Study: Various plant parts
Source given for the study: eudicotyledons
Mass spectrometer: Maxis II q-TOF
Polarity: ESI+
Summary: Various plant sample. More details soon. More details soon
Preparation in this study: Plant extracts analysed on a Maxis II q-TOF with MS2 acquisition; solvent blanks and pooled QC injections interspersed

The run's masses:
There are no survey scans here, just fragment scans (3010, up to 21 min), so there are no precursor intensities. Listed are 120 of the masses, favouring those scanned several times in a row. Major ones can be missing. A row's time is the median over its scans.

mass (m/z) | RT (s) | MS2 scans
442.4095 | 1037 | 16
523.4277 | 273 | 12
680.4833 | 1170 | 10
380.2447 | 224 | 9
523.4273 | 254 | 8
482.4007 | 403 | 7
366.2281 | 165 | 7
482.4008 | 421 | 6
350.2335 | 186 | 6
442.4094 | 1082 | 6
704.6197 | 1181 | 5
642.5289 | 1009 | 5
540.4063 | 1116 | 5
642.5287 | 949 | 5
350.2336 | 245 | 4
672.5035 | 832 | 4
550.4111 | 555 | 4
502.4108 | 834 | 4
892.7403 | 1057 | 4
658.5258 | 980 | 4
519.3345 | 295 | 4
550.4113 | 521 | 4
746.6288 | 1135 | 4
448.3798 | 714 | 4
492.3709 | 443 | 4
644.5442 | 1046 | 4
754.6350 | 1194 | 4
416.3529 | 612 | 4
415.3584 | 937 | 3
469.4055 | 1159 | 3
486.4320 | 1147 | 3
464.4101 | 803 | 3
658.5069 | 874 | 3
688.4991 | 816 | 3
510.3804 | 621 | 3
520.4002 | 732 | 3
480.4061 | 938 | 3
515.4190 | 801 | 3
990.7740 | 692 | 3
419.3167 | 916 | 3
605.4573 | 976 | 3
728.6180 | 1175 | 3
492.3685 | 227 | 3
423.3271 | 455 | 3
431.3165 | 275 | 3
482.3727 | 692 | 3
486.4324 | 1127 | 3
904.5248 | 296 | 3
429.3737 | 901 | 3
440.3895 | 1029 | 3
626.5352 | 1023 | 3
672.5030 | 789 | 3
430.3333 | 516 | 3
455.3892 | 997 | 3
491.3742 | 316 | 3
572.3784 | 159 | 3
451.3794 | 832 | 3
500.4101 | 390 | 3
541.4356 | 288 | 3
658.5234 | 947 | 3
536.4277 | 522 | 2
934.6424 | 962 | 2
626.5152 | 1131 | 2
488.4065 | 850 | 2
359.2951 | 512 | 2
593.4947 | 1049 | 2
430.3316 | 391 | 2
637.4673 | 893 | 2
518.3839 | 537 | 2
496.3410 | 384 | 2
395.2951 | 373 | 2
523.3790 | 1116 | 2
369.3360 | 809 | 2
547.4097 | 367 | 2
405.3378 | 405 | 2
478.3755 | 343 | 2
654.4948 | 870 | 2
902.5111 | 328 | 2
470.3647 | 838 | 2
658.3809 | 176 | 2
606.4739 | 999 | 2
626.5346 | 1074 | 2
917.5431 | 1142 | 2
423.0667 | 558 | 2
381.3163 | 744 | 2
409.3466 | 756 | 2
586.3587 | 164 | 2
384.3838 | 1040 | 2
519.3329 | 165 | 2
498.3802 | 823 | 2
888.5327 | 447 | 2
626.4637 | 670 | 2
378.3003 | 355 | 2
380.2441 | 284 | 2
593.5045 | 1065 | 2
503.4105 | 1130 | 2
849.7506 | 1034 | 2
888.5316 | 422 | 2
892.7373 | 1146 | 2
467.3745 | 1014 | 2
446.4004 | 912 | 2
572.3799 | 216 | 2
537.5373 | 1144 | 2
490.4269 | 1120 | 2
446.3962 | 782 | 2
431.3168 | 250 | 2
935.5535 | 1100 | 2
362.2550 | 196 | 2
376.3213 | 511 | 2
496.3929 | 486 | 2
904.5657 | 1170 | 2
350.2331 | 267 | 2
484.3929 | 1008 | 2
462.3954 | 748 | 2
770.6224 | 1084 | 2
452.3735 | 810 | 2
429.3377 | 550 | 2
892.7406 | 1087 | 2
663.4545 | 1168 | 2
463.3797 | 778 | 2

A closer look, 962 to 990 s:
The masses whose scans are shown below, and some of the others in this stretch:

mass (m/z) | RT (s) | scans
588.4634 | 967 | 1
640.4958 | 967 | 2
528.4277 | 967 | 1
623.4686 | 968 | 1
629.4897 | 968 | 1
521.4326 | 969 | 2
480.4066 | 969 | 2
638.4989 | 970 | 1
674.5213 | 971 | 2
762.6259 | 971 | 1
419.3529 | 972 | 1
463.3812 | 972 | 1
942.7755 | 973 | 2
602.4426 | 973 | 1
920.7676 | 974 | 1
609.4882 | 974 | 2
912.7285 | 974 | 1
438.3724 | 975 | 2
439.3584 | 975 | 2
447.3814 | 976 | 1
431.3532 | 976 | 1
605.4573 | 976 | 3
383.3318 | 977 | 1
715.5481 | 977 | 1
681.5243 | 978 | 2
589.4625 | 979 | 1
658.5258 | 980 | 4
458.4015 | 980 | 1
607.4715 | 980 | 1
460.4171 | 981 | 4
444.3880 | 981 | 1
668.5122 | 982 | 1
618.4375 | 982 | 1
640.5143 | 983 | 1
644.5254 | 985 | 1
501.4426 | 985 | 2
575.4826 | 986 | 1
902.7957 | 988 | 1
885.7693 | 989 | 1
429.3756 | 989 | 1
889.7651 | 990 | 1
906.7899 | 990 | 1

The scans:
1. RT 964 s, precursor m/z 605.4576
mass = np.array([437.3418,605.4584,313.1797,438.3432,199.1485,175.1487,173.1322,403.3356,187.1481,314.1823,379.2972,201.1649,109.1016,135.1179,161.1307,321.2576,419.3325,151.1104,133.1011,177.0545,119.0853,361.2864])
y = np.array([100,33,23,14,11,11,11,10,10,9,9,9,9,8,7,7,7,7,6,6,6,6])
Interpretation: The ion is C40H61O4+. Likely class: Prenol lipids.
Peaks: 605.4584: C40H61O4+ (precursor); 437.3418: C30H45O2+ loss of C10H16O2; 419.3325: C30H43O+ loss of C10H18O3; 403.3356: C30H43+; 321.2576: C24H33+; 313.1797: C20H25O3+; 199.1485: C15H19+; 187.1481: C14H19+; 177.0545: C10H9O3+; 173.1322: C13H17+; 119.0853: C9H11+; 109.1016: C8H13+

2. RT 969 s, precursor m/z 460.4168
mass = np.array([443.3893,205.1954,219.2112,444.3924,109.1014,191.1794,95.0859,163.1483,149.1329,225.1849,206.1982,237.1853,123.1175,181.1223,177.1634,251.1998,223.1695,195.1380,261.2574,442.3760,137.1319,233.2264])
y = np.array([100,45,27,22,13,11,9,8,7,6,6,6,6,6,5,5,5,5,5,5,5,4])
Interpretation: Ion C30H54NO2+, likely [M+NH4]+ of C30H50O2; structure open.
Peaks: 443.3893: C30H51O2+ loss of NH3; 261.2574: C19H33+ loss of C11H21NO2; 251.1998: C16H27O2+; 237.1853: C15H25O2+; 233.2264: C17H29+; 225.1849: C14H25O2+; 223.1695: C14H23O2+; 219.2112: C16H27+; 205.1954: C15H25+; 195.1380: C12H19O2+; 191.1794: C14H23+; 181.1223: C11H17O2+; 177.1634: C13H21+; 137.1319: C10H17+; 109.1014: C8H13+; 95.0859: C7H11+

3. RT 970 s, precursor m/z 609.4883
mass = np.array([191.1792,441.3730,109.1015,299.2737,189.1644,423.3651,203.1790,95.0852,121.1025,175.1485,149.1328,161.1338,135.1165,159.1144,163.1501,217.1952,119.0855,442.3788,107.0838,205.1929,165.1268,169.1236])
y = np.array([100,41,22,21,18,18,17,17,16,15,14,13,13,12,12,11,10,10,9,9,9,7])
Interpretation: The ion is C40H65O4+. Likely class: Prenol lipids.
Peaks: 441.3730: C30H49O2+ loss of C10H16O2; 299.2737: C22H35+; 217.1952: C16H25+; 203.1790: C15H23+; 191.1792: C14H23+; 189.1644: C14H21+; 165.1268: C11H17O+; 119.0855: C9H11+; 109.1015: C8H13+; 95.0852: C7H11+

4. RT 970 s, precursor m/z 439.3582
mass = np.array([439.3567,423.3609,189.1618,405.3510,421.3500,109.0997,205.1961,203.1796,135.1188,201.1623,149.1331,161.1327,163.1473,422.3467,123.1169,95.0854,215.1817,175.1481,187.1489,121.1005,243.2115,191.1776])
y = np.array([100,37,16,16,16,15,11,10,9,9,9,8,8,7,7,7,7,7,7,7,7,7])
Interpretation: The ion is C30H47O2+.

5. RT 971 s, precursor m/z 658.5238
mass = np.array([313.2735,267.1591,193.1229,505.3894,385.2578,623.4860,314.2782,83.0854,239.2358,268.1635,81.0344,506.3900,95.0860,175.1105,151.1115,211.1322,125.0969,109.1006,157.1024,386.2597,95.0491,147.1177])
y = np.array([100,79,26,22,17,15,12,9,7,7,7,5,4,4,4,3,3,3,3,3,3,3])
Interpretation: Tentative composition C37H72NO8+.
Peaks: 623.4860: C37H67O7+ loss of H2O + NH3; 385.2578: C21H37O6+; 313.2735: C19H37O3+; 267.1591: C15H23O4+; 239.2358: C16H31O+; 193.1229: C12H17O2+; 95.0860: C7H11+; 83.0854: C6H11+; 81.0344: C5H5O+

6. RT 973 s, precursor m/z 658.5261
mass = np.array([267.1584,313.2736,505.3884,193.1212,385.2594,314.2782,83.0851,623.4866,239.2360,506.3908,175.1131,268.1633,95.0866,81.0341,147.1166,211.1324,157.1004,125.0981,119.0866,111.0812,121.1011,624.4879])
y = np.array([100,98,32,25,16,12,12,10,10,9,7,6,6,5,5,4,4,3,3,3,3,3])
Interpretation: Tentative composition C37H72NO8+.
Peaks: 623.4866: C37H67O7+ loss of H2O + NH3; 385.2594: C21H37O6+; 313.2736: C19H37O3+; 267.1584: C15H23O4+; 239.2360: C16H31O+; 211.1324: C12H19O3+; 193.1212: C12H17O2+; 83.0851: C6H11+; 81.0341: C5H5O+

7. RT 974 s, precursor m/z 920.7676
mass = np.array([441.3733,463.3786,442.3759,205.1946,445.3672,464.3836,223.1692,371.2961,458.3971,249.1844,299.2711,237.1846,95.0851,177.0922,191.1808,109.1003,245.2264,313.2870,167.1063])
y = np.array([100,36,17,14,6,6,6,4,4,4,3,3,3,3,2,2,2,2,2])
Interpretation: Tentative composition C59H102NO6+.
Peaks: 463.3786: C29H51O4+; 445.3672: C29H49O3+; 441.3733: C30H49O2+; 371.2961: C25H39O2+; 223.1692: C14H23O2+; 205.1946: C15H25+

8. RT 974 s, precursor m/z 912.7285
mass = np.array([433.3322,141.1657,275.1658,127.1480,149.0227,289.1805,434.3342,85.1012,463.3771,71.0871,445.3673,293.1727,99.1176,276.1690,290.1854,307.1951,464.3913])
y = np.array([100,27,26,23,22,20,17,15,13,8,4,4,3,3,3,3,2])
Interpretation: By mass alone: 127.1480 C9H19+, 85.1012 C6H13+.

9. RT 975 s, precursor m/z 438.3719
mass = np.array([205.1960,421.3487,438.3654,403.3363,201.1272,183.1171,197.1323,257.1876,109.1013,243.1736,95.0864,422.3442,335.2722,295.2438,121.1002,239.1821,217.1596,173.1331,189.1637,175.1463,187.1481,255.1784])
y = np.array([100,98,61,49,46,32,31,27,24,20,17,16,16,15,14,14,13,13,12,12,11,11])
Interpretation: Formula candidates: C30H48NO+ 0.76. Top candidate: [M+H]+ of C30H47NO. Assuming C30H48NO+: fragment formulas: 421.3487 C30H45O+, 403.3363 C30H43+, 335.2722 C25H35+, 243.1736 C17H23O+, 217.1596 C15H21O+, 205.1960 C15H25+, 201.1272 C14H17O+, 197.1323 C15H17+, 189.1637 C14H21+, 187.1481 C14H19+, 183.1171 C14H15+, 173.1331 C13H17+, 109.1013 C8H13+, 95.0864 C7H11+.

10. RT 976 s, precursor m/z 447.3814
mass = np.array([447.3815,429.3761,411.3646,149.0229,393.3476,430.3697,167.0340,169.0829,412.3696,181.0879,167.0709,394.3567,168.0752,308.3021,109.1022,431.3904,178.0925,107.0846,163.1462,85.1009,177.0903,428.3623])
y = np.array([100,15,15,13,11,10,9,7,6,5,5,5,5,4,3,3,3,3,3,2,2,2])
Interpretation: Tentative composition C29H51O3+. This scan alone may not settle the call.

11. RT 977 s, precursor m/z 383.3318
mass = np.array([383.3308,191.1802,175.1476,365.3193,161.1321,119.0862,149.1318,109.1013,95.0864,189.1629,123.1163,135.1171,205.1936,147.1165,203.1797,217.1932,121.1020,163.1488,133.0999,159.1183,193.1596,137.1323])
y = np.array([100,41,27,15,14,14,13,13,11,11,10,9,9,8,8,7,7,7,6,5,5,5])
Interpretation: The ion is C27H43O+.
Peaks: 383.3308: C27H43O+ (precursor); 365.3193: C27H41+ loss of H2O; 203.1797: C15H23+ loss of C12H20O; 193.1596: C13H21O+ loss of C14H22; 191.1802: C14H23+ loss of C13H20O; 189.1629: C14H21+ loss of C13H22O; 137.1323: C10H17+; 119.0862: C9H11+; 109.1013: C8H13+; 95.0864: C7H11+

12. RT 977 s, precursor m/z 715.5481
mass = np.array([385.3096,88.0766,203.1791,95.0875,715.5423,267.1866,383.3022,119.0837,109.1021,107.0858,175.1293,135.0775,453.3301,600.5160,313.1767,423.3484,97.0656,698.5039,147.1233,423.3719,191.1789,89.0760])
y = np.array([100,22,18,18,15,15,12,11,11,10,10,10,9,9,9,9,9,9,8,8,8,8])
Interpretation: The ion is C39H75N2O9+. This ion alone may not settle the call.
Peaks: 715.5423: C39H75N2O9+ (precursor); 423.3484: C26H47O4+; 385.3096: C26H41O2+; 313.1767: C15H25N2O5+; 267.1866: C18H23N2+; 203.1791: C15H23+; 191.1789: C14H23+; 109.1021: C8H13+; 107.0858: C8H11+; 97.0656: C6H9O+; 88.0766: C4H10NO+

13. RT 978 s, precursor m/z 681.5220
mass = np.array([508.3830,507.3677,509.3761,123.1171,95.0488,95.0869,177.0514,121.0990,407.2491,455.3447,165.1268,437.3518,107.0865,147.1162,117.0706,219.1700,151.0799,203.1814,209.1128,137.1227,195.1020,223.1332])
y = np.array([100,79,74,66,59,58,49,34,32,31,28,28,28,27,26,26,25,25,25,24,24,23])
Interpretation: By mass alone: 117.0706 C9H9+.

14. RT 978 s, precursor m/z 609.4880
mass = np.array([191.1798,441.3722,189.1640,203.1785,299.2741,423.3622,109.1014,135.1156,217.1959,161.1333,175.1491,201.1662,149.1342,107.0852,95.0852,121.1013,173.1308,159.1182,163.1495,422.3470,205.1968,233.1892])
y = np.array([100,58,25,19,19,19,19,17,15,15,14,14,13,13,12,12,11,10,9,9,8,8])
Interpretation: The ion is C40H65O4+. Likely class: Prenol lipids.
Peaks: 441.3722: C30H49O2+ loss of C10H16O2; 423.3622: C30H47O+ loss of C10H18O3; 299.2741: C22H35+; 233.1892: C16H25O+; 217.1959: C16H25+; 203.1785: C15H23+; 191.1798: C14H23+; 189.1640: C14H21+; 109.1014: C8H13+; 107.0852: C8H11+; 95.0852: C7H11+

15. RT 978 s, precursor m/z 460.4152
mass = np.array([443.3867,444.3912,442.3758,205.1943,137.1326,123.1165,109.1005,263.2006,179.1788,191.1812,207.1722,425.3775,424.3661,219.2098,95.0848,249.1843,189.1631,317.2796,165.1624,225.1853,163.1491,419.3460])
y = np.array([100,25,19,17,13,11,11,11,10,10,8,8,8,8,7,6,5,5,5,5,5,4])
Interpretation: The ion is C30H54NO2+.
Peaks: 443.3867: C30H51O2+ loss of NH3; 425.3775: C30H49O+ loss of H2O + NH3; 263.2006: C17H27O2+ loss of C13H27N; 249.1843: C16H25O2+; 225.1853: C14H25O2+; 219.2098: C16H27+; 205.1943: C15H25+; 189.1631: C14H21+; 179.1788: C13H23+; 137.1326: C10H17+; 109.1005: C8H13+; 95.0848: C7H11+

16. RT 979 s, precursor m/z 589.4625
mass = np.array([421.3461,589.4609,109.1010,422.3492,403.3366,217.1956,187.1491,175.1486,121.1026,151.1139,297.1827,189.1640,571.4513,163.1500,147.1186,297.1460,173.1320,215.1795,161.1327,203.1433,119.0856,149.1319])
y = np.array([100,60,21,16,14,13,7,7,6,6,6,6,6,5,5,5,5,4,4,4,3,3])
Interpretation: The ion is C40H61O3+.
Peaks: 589.4609: C40H61O3+ (precursor); 571.4513: C40H59O2+ loss of H2O; 421.3461: C30H45O+ loss of C10H16O2; 403.3366: C30H43+ loss of C10H18O3; 217.1956: C16H25+; 215.1795: C16H23+; 189.1640: C14H21+; 187.1491: C14H19+; 173.1320: C13H17+; 109.1010: C8H13+

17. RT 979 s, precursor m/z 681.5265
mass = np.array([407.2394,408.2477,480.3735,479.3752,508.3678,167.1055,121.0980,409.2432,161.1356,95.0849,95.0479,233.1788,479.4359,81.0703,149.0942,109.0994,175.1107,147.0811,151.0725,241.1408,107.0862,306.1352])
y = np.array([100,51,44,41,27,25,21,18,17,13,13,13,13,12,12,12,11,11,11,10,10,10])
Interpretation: By mass alone: 107.0862 C8H11+, 95.0849 C7H11+, 81.0703 C6H9+.

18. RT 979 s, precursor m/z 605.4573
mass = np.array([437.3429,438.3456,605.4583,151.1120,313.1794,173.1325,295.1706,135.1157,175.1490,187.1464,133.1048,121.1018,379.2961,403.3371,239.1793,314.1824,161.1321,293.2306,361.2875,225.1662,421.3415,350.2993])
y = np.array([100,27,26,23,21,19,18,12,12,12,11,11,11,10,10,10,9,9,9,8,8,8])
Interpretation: The ion is C40H61O4+. Likely class: Prenol lipids.
Peaks: 605.4583: C40H61O4+ (precursor); 437.3429: C30H45O2+ loss of C10H16O2; 403.3371: C30H43+; 361.2875: C27H37+; 313.1794: C20H25O3+; 295.1706: C20H23O2+; 239.1793: C18H23+; 173.1325: C13H17+; 151.1120: C10H15O+

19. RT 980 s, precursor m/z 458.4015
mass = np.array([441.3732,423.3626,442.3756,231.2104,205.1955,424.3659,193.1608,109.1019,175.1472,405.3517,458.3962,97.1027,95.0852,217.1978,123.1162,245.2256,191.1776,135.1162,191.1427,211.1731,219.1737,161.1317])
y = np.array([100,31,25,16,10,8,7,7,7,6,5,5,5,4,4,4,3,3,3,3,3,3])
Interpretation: The ion is C30H52NO2+.
Peaks: 458.3962: C30H52NO2+ (precursor); 441.3732: C30H49O2+ loss of NH3; 423.3626: C30H47O+ loss of H2O + NH3; 405.3517: C30H45+ loss of 2 H2O + NH3; 231.2104: C17H27+; 205.1955: C15H25+; 109.1019: C8H13+; 95.0852: C7H11+

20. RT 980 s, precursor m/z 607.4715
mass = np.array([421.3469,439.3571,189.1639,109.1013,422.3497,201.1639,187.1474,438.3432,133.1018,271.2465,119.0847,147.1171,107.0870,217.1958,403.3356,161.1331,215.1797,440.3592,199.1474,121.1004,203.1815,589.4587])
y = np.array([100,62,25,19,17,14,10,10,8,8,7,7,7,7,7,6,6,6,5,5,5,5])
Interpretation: Tentative composition C40H63O4+.
Peaks: 589.4587: C40H61O3+ loss of H2O; 439.3571: C30H47O2+ loss of C10H16O2; 421.3469: C30H45O+ loss of C10H18O3; 403.3356: C30H43+; 217.1958: C16H25+; 215.1797: C16H23+; 201.1639: C15H21+; 199.1474: C15H19+; 189.1639: C14H21+; 187.1474: C14H19+; 119.0847: C9H11+; 109.1013: C8H13+

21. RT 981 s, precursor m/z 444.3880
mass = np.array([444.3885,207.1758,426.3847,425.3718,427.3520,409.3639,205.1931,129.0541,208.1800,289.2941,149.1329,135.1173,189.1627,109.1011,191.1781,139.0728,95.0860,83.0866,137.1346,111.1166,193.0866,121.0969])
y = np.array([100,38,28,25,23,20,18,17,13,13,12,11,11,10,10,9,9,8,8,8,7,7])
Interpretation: By mass alone: 111.1166 C8H15+, 109.1011 C8H13+, 95.0860 C7H11+.

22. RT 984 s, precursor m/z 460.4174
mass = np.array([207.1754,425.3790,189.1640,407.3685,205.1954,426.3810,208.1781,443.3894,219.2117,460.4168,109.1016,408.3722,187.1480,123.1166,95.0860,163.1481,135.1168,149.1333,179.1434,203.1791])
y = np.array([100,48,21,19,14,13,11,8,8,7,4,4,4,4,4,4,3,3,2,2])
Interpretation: Ion C30H54NO2+, likely [M+NH4]+ of C30H50O2; structure open.
Peaks: 460.4168: C30H54NO2+ (precursor); 443.3894: C30H51O2+ loss of NH3; 425.3790: C30H49O+ loss of H2O + NH3; 407.3685: C30H47+ loss of 2 H2O + NH3; 219.2117: C16H27+; 207.1754: C14H23O+; 205.1954: C15H25+; 189.1640: C14H21+; 109.1016: C8H13+

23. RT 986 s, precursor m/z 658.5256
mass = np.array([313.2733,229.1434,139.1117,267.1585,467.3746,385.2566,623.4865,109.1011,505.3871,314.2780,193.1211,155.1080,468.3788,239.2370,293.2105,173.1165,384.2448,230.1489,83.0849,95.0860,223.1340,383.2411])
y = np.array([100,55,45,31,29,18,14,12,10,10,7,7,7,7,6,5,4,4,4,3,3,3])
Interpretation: Tentative composition C37H72NO8+.
Peaks: 623.4865: C37H67O7+ loss of H2O + NH3; 467.3746: C28H51O5+ loss of C9H21NO3; 385.2566: C21H37O6+; 313.2733: C19H37O3+; 293.2105: C18H29O3+; 267.1585: C15H23O4+; 239.2370: C16H31O+; 229.1434: C12H21O4+; 173.1165: C9H17O3+; 139.1117: C9H15O+; 109.1011: C8H13+

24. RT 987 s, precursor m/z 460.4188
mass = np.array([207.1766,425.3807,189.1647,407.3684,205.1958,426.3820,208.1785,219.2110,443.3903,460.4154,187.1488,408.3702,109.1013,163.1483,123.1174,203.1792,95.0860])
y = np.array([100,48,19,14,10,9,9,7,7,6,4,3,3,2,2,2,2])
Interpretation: Ion C30H54NO2+, likely [M+NH4]+ of C30H50O2; structure open. Some main peaks are unassigned, so the spectrum may be mixed.

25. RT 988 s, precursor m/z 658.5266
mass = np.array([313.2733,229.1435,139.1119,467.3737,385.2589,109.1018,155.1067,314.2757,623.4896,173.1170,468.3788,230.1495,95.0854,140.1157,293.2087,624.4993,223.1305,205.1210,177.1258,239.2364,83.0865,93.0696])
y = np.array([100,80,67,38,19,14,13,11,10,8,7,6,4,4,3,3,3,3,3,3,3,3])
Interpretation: Tentative composition C37H72NO8+.
Peaks: 623.4896: C37H67O7+ loss of H2O + NH3; 467.3737: C28H51O5+ loss of C9H21NO3; 385.2589: C21H37O6+; 313.2733: C19H37O3+; 229.1435: C12H21O4+; 173.1170: C9H17O3+; 155.1067: C9H15O2+; 139.1119: C9H15O+; 109.1018: C8H13+

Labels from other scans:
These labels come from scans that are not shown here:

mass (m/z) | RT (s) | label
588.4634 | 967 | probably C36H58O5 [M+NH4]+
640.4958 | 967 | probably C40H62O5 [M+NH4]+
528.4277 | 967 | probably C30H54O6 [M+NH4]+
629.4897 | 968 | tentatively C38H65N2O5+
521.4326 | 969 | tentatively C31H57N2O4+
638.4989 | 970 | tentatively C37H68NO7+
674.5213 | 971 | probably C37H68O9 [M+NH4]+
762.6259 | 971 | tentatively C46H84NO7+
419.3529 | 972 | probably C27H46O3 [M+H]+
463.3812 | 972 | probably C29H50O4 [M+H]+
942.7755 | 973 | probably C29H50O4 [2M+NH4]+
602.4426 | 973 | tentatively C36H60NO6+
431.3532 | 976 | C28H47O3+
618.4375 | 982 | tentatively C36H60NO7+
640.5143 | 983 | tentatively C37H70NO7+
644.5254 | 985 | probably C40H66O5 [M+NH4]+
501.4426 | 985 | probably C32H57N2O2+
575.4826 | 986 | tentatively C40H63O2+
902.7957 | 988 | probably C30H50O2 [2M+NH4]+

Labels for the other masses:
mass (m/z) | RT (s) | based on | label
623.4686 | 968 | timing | probably [M+H]+ of the molecule that gives 640.4958 (C40H62O5)
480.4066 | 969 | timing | probably [M+NH4]+ of the molecule that gives 463.3812 (C29H50O4)
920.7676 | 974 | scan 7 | tentatively C59H102NO6+
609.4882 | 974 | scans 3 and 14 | C40H65O4+
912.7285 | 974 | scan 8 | unlabelled
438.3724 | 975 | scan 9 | unlabelled
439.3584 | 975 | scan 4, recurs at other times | probably C30H47O2+ (perhaps background, or a peak's tail)
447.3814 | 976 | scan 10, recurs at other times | tentatively C29H51O3+ (perhaps background, or a peak's tail)
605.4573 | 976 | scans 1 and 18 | C40H61O4+
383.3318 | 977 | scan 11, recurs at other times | C27H43O+ (perhaps background, or a peak's tail)
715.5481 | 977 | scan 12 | probably C39H75N2O9+
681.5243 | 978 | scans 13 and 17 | unlabelled
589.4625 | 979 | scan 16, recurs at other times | C40H61O3+ (perhaps background, or a peak's tail)
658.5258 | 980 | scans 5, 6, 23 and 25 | tentatively C37H72NO8+
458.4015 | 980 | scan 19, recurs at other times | C30H52NO2+ (perhaps background, or a peak's tail)
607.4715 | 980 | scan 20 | tentatively C40H63O4+
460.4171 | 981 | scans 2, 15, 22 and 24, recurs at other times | probably C30H50O2 [M+NH4]+ (perhaps background, or a peak's tail)
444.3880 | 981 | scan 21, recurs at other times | unlabelled (perhaps background, or a peak's tail)
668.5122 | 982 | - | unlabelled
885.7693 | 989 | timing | probably [2M+H]+ of the molecule that gives 902.7957 (C30H50O2)
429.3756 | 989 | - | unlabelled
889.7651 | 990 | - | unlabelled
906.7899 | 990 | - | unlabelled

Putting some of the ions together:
- At 967 s, 2 masses probably come from one molecule, C40H62O5: 640.4958 [M+NH4]+ and 623.4686 [M+H]+.
- At 972 s, 2 masses probably come from one molecule, C29H50O4: 463.3812 [M+H]+ and 480.4066 [M+NH4]+.
- At 988 s, 2 masses probably come from one molecule, C30H50O2: 902.7957 [2M+NH4]+ and 885.7693 [2M+H]+.